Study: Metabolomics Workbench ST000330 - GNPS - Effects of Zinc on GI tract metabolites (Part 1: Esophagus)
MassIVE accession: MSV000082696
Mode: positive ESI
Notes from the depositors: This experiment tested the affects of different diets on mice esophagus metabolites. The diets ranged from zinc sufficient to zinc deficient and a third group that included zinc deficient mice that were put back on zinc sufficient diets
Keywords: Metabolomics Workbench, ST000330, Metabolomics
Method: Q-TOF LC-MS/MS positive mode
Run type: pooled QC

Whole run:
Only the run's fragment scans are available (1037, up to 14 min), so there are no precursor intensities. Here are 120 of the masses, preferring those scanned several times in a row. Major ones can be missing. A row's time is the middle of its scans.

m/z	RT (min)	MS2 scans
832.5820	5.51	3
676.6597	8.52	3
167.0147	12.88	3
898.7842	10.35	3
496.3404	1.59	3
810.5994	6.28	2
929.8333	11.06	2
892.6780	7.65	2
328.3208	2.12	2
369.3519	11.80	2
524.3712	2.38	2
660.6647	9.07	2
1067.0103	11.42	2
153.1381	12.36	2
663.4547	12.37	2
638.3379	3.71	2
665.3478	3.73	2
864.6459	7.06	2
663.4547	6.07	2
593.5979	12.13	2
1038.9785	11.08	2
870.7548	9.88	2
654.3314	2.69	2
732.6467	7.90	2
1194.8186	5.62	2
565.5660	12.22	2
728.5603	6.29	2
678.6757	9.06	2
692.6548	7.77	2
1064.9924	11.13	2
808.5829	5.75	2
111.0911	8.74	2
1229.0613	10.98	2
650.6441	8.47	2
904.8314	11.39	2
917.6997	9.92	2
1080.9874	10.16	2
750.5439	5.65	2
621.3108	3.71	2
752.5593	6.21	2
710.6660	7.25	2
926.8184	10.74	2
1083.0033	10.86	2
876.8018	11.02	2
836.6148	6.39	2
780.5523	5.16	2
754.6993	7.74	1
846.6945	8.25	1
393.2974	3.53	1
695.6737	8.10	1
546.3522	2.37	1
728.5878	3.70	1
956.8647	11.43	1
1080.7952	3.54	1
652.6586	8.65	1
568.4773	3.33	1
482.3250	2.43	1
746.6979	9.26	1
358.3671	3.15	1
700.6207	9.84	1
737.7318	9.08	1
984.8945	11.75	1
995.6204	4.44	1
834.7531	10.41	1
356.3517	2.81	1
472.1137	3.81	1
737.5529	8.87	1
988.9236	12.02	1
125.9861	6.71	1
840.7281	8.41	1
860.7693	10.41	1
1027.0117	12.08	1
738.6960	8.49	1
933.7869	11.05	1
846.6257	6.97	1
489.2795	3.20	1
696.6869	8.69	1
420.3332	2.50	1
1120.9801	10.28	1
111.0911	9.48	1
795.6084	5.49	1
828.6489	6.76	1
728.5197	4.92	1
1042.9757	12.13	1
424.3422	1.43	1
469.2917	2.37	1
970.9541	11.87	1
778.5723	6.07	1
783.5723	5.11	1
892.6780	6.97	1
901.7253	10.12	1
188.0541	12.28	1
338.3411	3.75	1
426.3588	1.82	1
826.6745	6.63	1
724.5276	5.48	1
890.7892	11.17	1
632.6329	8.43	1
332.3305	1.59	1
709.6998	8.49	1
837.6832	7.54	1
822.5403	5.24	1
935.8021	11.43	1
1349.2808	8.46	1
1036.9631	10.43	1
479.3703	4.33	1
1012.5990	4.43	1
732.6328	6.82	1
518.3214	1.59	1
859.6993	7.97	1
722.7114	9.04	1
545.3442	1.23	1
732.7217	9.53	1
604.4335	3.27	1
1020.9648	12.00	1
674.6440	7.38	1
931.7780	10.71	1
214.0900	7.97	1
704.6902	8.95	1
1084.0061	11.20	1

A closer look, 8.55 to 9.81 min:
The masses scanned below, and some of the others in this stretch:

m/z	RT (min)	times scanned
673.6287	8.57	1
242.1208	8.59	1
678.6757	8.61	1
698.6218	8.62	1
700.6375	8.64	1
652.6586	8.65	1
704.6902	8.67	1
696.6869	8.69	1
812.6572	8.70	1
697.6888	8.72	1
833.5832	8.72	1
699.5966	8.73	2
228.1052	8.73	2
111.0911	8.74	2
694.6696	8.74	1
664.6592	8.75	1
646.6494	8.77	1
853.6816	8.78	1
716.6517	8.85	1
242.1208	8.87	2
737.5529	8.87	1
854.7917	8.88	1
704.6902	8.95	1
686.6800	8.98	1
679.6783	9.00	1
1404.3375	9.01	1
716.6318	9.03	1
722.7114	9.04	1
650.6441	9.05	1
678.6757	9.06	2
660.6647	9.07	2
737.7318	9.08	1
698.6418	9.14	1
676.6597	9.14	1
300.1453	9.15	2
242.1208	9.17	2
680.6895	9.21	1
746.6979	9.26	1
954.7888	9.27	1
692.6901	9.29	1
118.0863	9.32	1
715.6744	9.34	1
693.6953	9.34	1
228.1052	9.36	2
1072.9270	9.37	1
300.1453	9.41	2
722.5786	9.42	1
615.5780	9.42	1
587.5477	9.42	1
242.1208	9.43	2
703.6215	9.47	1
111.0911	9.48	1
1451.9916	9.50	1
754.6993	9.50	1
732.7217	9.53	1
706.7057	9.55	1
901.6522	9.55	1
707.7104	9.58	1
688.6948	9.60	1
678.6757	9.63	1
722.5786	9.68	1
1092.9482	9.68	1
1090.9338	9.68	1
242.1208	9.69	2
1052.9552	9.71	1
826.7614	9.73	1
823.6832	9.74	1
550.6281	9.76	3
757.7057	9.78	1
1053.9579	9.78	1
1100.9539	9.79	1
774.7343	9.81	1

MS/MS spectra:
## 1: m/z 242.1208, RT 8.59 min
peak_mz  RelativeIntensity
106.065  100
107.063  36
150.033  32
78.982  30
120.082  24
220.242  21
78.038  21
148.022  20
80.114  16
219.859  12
Ion formula probably C12H20NO2S+. Some main peaks are unassigned, so the spectrum may be mixed.

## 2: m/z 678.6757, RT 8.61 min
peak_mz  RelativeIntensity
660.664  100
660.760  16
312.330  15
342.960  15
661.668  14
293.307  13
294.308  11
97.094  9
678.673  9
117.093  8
Ion C44H88NO3+, likely [M+H]+ of C44H87NO3; structure open. (p = 0.86). Class: Sphingolipids.
Peak assignments: 660.664 = C44H86NO2+ (H2O lost); 678.673 = C44H88NO3+ (precursor)

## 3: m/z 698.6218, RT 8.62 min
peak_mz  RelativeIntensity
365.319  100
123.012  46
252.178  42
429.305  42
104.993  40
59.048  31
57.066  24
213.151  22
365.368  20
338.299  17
No annotation.

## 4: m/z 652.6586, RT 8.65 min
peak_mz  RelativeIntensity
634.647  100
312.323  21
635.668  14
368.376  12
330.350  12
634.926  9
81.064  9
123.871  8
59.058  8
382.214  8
Candidate ion formulas, none certain: C42H86NO3+, score 0.21.

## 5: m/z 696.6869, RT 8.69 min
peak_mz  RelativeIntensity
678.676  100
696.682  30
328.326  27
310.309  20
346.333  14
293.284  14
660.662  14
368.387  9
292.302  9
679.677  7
Ion formula probably C44H90NO4+. Another ion of the same compound would help confirm this.

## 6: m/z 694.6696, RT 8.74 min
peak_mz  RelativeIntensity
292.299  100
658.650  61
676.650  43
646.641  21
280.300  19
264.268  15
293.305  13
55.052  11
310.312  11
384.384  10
Probably Cer 44:1;O3, C44H87NO4, as [M+H]+.

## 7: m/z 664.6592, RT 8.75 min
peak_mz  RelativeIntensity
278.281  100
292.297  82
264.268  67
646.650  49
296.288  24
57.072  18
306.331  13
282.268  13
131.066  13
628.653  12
Ion formula probably C43H86NO3+.

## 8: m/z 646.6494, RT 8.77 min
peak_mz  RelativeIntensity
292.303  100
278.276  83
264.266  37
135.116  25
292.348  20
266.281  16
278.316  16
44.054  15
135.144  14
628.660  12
Ion formula probably C43H84NO2+. Some main peaks are unassigned, so the spectrum may be mixed.

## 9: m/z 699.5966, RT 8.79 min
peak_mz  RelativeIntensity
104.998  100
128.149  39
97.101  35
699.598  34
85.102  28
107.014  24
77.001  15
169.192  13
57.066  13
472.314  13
No annotation.

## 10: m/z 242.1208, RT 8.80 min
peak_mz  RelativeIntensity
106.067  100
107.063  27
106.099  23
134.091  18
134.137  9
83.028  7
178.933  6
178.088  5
Ion formula probably C12H20NO2S+. Some main peaks are unassigned, so the spectrum may be mixed.

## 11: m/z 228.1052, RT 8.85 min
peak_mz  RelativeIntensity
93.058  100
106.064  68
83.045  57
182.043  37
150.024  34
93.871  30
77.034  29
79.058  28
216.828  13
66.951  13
No annotation.

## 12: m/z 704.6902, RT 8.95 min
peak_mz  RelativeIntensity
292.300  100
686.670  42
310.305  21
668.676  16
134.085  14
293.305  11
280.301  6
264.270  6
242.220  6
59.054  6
Ion formula probably C46H90NO3+.

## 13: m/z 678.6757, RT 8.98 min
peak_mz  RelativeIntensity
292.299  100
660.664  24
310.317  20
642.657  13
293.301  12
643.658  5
Probably Cer 44:1;O2, C44H87NO3, as [M+H]+. (p = 0.78).
Peak assignments: 292.299 = C20H38N+; 660.664 = C44H86NO2+ (H2O lost)

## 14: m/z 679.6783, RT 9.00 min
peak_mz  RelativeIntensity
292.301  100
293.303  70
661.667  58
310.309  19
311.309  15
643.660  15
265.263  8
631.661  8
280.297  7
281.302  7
Ion formula probably C44H88NO3+. What was isolated is the M+1 isotope of that ion.

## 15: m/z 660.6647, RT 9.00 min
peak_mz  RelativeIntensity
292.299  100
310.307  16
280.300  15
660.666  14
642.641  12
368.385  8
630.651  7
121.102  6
Probably Cer 44:1;O2, C44H87NO3, as [M+H-H2O]+. (p = 0.78).
Peak assignments: 292.299 = C20H38N+; 630.651 = C43H84NO+ (CH2O lost); 660.666 = C44H86NO2+ (precursor)

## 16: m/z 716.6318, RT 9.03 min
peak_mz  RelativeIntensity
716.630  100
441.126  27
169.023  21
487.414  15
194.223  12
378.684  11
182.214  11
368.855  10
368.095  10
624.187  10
Elutes with scan 13, and the two masses fit one molecule, C44H87NO3, as [M+H]+ there and [M+K]+ here. That would make the ion C44H87KNO3+.

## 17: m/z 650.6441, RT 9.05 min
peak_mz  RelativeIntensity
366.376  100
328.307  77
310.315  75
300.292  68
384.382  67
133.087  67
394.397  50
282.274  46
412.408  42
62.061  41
Ion formula probably C42H84NO3+. Some main peaks are unassigned, so the spectrum may be mixed.

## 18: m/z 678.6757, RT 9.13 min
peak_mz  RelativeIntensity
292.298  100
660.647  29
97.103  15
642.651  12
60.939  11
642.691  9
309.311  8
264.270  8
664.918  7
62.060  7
Ion C44H88NO3+, likely [M+H]+ of C44H87NO3; structure open. (p = 0.79). Class: Sphingolipids.
Peak assignments: 62.060 = C2H8NO+; 292.298 = C20H38N+; 642.651 = C44H84NO+ (2 H2O lost)

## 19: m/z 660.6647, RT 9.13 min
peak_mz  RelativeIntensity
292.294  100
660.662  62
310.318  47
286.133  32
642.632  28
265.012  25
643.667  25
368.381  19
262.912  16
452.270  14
Ion formula probably C44H86NO2+. Some main peaks are unassigned, so the spectrum may be mixed.

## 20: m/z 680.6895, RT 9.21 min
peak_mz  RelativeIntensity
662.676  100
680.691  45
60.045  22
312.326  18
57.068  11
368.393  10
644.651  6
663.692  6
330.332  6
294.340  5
Mass differences fit H2O to 662.676. Candidate ion formulas, none certain: C44H90NO3+, score 0.33. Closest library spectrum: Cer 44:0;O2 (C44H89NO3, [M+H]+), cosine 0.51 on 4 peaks; too weak to name it.

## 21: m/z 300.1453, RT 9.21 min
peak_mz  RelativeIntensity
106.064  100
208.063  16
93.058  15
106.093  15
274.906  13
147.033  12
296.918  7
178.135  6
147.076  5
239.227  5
No annotation.

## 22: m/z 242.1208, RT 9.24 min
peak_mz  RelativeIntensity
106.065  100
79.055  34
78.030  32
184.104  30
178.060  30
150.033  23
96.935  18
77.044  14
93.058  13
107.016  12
No confident match or formula.

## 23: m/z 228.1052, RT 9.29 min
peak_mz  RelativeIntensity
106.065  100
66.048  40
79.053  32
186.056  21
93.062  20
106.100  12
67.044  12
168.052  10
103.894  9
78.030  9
Ion formula probably C11H18NO2S+. This spectrum alone may not be enough to confirm it. (p = 0.79).
Peak assignments: 106.065 = C7H8N+ (C4H10O2S lost); 186.056 = C8H12NO2S+ (C3H6 lost)

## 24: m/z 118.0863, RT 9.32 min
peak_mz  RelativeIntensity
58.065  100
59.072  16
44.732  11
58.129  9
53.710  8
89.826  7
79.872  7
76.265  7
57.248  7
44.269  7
Composition C5H12NO2+; not identified further. (p = 1.00).
Peak assignments: 58.065 = C3H8N+ (C2H4O2 lost)

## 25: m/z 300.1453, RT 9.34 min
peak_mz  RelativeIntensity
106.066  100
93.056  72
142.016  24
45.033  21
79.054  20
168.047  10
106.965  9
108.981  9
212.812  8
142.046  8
No annotation.

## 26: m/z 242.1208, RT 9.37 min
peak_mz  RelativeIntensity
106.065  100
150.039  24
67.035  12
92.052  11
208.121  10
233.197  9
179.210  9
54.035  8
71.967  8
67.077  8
Ion formula probably C12H20NO2S+. (p = 0.66).
Peak assignments: 92.052 = C3H10NS+ (C9H10O2 lost); 106.065 = C7H8N+ (C5H12O2S lost)

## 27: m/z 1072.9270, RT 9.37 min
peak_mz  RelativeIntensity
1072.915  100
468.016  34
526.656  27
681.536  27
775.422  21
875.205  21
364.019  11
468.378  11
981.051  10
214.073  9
Ion formula probably C70H122NO6+.

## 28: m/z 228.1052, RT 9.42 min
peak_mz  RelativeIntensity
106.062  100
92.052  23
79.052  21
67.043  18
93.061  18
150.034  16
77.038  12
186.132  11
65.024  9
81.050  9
Ion formula probably C11H18NO2S+. This spectrum alone may not be enough to confirm it. Some main peaks are unassigned, so the spectrum may be mixed.

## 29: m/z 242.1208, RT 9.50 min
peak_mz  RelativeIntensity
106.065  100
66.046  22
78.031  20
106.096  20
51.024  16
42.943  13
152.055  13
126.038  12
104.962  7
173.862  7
Ion C12H20NO2S+, likely [M+H]+ of C12H19NO2S; structure open. (p = 0.76).
Candidates for C12H19NO2S [M+H]+, with the chance of each: 0.13 CCCCCC(=O)OCCc1scnc1C; 0.87 something else
Peak assignments: 106.065 = C7H8N+ (C5H12O2S lost)

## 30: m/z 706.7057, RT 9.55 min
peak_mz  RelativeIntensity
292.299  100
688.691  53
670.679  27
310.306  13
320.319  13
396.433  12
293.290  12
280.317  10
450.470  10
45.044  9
Ion C46H92NO3+, likely [M+H]+ of C46H91NO3; structure open. (p = 0.75). Class: Sphingolipids.
Peak assignments: 292.299 = C20H38N+; 688.691 = C46H90NO2+ (H2O lost)

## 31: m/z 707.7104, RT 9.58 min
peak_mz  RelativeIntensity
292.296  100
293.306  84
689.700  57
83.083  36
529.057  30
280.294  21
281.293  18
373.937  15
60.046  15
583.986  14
Ion formula probably C46H92NO3+. What was isolated is the M+1 isotope of that ion.

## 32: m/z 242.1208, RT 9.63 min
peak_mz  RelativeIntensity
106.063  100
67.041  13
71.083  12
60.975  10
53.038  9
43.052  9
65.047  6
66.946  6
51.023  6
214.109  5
Ion formula probably C12H20NO2S+. A better scan would help confirm this. Some main peaks are unassigned, so the spectrum may be mixed.

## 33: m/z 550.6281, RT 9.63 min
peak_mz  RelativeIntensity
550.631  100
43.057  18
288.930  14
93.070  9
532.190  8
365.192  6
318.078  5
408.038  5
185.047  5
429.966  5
Unassigned.

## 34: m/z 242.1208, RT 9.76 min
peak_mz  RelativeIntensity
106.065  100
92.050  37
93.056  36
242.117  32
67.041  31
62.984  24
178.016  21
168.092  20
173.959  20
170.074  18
Ion formula probably C12H20NO2S+.

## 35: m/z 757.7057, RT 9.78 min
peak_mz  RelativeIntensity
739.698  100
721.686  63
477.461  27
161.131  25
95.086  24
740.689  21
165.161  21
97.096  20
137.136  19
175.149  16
No annotation.

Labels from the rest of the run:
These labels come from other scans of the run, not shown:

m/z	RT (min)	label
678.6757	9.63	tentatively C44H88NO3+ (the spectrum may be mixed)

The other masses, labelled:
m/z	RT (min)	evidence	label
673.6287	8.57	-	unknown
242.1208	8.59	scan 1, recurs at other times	tentatively C12H20NO2S+ (the spectrum may be mixed) (perhaps background, or a peak's tail)
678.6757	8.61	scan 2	probably C44H87NO3 [M+H]+
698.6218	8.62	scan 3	unknown
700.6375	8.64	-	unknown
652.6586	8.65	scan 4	unknown
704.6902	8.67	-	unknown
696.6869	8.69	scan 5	tentatively C44H90NO4+
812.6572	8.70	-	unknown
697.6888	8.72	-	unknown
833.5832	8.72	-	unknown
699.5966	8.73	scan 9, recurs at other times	unknown (perhaps background, or a peak's tail)
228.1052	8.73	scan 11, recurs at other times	unknown (perhaps background, or a peak's tail)
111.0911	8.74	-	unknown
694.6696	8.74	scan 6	likely Cer 44:1;O3, C44H87NO4 [M+H]+
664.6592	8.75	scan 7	tentatively C43H86NO3+
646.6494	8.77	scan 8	tentatively C43H84NO2+ (the spectrum may be mixed)
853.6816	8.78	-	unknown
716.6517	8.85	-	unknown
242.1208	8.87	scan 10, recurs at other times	tentatively C12H20NO2S+ (the spectrum may be mixed) (perhaps background, or a peak's tail)
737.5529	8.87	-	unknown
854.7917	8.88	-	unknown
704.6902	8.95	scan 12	tentatively C46H90NO3+
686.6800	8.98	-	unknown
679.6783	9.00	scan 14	perhaps an isotope peak of C44H88NO3+
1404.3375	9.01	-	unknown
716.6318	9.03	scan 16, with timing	probably [M+K]+ of the molecule that gives 678.6757 (likely Cer 44:1;O2)
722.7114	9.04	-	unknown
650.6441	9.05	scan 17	tentatively C42H84NO3+ (the spectrum may be mixed)
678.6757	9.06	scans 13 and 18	likely Cer 44:1;O2, C44H87NO3 [M+H]+
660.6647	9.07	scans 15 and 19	likely Cer 44:1;O2, C44H87NO3 [M+H-H2O]+
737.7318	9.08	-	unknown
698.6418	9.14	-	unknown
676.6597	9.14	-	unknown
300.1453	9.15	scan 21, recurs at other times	unknown (perhaps background, or a peak's tail)
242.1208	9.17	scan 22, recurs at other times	unknown (perhaps background, or a peak's tail)
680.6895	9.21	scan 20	unknown
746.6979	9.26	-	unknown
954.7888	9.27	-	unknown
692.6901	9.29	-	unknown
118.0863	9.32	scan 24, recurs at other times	C5H12NO2+ (perhaps background, or a peak's tail)
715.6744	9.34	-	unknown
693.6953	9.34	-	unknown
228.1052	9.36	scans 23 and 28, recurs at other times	tentatively C11H18NO2S+ (perhaps background, or a peak's tail)
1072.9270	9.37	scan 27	tentatively C70H122NO6+
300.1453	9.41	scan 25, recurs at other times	unknown (perhaps background, or a peak's tail)
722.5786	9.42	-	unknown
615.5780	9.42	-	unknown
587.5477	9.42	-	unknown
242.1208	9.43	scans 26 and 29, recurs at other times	probably C12H19NO2S [M+H]+ (perhaps background, or a peak's tail)
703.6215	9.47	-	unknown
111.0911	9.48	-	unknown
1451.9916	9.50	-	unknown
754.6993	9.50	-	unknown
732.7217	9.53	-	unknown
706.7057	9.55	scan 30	probably C46H91NO3 [M+H]+
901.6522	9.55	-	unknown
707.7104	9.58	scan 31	perhaps an isotope peak of C46H92NO3+
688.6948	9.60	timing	probably [M+H-H2O]+ of the molecule that gives 706.7057 (C46H91NO3)
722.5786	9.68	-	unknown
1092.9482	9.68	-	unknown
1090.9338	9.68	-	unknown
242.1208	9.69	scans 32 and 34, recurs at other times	tentatively C12H20NO2S+ (the spectrum may be mixed) (perhaps background, or a peak's tail)
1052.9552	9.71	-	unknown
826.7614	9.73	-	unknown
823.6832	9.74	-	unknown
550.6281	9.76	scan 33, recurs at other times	unknown (perhaps background, or a peak's tail)
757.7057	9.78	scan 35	unknown
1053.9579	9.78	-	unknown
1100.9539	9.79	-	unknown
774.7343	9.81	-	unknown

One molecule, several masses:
- At 9.06 min, 2 masses probably come from one molecule, likely Cer 44:1;O2 (C44H87NO3): 678.6757 [M+H]+ and 716.6318 [M+K]+.
- At 9.55 min, 2 masses probably come from one molecule, C46H91NO3: 706.7057 [M+H]+ and 688.6948 [M+H-H2O]+.